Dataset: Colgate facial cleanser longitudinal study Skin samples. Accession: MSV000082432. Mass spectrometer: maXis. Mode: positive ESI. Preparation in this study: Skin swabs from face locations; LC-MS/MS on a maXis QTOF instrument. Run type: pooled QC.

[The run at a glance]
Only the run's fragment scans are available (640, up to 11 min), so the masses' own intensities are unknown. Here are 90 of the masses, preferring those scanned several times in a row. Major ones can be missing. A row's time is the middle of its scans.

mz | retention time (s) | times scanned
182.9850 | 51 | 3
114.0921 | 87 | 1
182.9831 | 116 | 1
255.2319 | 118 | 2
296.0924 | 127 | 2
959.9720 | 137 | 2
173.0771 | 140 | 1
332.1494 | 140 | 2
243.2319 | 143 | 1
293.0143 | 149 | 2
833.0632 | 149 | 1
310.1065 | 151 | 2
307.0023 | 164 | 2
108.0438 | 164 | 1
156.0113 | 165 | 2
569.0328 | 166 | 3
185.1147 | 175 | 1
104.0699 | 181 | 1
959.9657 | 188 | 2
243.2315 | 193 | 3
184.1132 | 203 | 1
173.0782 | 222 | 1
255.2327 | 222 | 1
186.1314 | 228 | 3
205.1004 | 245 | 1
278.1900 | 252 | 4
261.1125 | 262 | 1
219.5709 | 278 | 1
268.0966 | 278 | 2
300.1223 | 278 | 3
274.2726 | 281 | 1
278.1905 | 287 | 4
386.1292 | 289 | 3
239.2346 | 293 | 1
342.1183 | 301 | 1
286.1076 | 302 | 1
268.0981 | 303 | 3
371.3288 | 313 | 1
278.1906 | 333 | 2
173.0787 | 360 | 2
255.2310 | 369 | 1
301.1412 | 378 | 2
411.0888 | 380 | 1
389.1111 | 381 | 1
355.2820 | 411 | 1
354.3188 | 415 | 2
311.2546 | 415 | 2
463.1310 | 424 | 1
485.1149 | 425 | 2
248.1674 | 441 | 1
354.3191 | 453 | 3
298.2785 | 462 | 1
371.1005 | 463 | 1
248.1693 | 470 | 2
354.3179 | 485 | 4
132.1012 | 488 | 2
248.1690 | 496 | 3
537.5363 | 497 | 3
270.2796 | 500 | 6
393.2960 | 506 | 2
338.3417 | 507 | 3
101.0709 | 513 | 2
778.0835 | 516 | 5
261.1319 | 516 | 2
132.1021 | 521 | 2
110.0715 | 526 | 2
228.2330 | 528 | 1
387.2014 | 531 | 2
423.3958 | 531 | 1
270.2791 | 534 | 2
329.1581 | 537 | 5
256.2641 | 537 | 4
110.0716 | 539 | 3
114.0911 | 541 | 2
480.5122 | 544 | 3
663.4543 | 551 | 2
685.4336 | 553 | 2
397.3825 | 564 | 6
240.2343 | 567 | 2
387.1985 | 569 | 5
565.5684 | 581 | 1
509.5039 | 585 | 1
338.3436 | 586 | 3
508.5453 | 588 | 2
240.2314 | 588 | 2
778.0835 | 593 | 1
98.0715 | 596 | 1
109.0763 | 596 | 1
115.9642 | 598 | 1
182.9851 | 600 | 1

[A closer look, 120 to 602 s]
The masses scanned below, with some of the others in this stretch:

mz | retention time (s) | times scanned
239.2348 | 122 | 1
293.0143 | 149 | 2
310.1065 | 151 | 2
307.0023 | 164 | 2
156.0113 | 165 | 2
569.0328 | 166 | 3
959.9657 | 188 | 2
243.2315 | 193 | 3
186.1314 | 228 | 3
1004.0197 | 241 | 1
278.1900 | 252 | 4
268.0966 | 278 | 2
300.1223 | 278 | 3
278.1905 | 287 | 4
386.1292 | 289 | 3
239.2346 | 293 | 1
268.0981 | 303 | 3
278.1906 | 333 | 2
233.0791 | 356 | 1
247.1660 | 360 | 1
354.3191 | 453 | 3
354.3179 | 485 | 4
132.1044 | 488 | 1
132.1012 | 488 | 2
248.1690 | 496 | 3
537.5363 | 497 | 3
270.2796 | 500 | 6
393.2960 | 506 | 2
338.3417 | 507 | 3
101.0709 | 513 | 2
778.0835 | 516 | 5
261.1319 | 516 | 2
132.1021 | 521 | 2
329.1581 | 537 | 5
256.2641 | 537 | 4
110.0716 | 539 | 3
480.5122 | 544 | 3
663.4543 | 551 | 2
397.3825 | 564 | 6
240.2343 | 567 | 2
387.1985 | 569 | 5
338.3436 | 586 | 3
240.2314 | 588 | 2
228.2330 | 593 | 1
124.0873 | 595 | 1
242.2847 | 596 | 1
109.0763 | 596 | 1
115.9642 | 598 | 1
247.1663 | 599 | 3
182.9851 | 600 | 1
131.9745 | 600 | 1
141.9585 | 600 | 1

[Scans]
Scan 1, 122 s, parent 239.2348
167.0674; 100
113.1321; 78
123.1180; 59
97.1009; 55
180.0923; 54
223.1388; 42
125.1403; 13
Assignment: Best ion formula, uncertain: C16H31O+. A better scan would help confirm this.

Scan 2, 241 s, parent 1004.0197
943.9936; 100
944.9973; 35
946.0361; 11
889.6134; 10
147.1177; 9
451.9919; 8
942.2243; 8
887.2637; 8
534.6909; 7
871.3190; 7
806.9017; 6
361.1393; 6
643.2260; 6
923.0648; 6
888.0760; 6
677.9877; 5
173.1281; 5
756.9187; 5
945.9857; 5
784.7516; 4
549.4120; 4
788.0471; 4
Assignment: Mass differences fit C2H4O2 to 943.9936. Fragments with one fitting formula: 147.1177 C11H15+. No confident formula. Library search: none.

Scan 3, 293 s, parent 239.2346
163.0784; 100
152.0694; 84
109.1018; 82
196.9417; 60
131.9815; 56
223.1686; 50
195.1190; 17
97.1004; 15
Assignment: Best ion formula, uncertain: C16H31O+. A better scan would help confirm this.

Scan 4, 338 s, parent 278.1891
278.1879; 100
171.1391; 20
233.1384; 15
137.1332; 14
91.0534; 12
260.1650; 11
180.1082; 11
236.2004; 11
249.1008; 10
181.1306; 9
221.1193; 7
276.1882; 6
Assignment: Best ion formula, uncertain: C20H24N+.

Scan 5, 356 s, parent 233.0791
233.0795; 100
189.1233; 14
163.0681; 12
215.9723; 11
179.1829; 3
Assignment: Best ion formula, uncertain: C11H14NaO4+. A better scan would help confirm this.

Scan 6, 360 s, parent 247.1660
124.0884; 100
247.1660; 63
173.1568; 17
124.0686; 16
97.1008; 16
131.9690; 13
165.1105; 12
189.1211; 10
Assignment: Best ion formula, uncertain: C12H19N6+. A better scan would help confirm this. Some main peaks are unassigned, so the spectrum may be mixed.

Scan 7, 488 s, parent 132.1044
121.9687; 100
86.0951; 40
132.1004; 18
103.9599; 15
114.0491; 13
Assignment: Ion C6H14NO2+, likely [M+H]+ of C6H13NO2; structure open. Some main peaks are unassigned, so the spectrum may be mixed.

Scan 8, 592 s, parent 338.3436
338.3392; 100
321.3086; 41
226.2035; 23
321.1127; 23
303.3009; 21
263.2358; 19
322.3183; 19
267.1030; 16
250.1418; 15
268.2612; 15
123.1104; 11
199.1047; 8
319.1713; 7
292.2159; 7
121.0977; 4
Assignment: Composition C22H44NO+; not identified further. A better scan would help confirm this.

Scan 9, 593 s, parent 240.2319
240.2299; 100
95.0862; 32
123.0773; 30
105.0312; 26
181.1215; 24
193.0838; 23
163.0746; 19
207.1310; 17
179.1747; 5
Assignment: Best ion formula, uncertain: C15H30NO+.

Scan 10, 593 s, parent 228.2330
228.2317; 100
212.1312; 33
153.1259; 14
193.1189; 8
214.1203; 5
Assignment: Best ion formula, uncertain: C14H30NO+.

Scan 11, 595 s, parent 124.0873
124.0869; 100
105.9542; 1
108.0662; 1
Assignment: Best ion formula, uncertain: C6H10N3+.

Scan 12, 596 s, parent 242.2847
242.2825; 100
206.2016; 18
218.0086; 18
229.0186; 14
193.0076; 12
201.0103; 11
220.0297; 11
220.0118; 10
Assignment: Composition C16H36N+; not identified further. A better scan would help confirm this.

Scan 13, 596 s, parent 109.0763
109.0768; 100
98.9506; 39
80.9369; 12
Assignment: Best ion formula, uncertain: C6H9N2+. A better scan would help confirm this.

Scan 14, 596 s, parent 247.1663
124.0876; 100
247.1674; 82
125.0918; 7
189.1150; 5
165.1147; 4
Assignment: Composition C12H19N6+; not identified further. A better scan would help confirm this.
Peak assignments:
- 124.0876 C6H10N3+
- 247.1674 C12H19N6+ precursor

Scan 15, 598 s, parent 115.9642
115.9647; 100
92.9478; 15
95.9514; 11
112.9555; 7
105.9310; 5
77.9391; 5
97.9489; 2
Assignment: Reads as inorganic or metal-containing ion.

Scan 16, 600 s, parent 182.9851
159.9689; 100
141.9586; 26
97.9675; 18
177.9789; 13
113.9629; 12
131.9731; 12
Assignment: Reads as inorganic or metal-containing ion.

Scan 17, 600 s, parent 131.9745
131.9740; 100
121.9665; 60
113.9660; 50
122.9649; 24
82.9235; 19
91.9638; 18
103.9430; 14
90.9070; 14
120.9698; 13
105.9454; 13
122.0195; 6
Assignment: Reads as inorganic or metal-containing ion.

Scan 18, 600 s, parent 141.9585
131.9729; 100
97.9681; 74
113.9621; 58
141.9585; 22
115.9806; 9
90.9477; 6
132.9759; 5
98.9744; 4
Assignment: Reads as inorganic or metal-containing ion.

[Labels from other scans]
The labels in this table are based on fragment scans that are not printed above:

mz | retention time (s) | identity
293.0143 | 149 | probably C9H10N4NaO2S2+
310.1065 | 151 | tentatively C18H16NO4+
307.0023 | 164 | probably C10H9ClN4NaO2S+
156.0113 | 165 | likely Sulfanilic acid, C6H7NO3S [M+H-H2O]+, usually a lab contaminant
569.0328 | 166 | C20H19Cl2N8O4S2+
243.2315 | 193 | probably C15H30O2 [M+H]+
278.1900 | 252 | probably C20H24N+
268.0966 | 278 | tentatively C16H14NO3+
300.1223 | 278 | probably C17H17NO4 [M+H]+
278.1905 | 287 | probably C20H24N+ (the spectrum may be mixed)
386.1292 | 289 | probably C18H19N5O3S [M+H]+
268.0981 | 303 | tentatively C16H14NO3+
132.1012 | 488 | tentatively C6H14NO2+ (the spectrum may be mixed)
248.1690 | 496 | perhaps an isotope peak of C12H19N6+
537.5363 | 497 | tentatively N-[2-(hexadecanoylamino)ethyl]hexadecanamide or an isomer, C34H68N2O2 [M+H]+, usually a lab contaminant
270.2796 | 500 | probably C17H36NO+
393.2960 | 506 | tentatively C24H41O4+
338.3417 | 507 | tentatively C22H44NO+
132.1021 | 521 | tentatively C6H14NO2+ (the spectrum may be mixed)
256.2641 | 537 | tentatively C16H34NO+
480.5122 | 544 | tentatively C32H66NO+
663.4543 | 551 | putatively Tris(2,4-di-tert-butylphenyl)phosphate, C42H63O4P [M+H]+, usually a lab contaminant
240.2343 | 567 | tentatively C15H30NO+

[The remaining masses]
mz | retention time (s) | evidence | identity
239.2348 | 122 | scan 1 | tentatively C16H31O+
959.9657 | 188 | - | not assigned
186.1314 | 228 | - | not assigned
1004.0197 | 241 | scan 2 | not assigned
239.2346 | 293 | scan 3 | tentatively C16H31O+
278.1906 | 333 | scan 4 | tentatively C20H24N+
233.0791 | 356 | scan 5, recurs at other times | tentatively C11H14NaO4+ (perhaps background, or a peak's tail)
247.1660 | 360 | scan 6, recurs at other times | tentatively C12H19N6+ (the spectrum may be mixed) (perhaps background, or a peak's tail)
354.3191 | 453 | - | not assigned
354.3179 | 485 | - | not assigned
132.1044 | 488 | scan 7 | probably C6H13NO2 [M+H]+ (the spectrum may be mixed)
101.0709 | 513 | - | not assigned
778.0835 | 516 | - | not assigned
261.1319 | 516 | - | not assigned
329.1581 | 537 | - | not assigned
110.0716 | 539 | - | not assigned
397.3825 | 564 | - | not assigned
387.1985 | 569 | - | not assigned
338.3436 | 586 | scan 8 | probably C22H44NO+
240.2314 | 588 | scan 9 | tentatively C15H30NO+
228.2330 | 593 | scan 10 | tentatively C14H30NO+
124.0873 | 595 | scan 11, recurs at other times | tentatively C6H10N3+ (perhaps background, or a peak's tail)
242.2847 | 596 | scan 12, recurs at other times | probably C16H36N+ (perhaps background, or a peak's tail)
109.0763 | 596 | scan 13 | tentatively C6H9N2+
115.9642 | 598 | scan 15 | probably an inorganic or metal-containing ion
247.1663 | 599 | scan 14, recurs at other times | probably C12H19N6+ (perhaps background, or a peak's tail)
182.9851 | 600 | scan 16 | probably an inorganic or metal-containing ion
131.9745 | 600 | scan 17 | probably an inorganic or metal-containing ion
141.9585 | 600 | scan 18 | probably an inorganic or metal-containing ion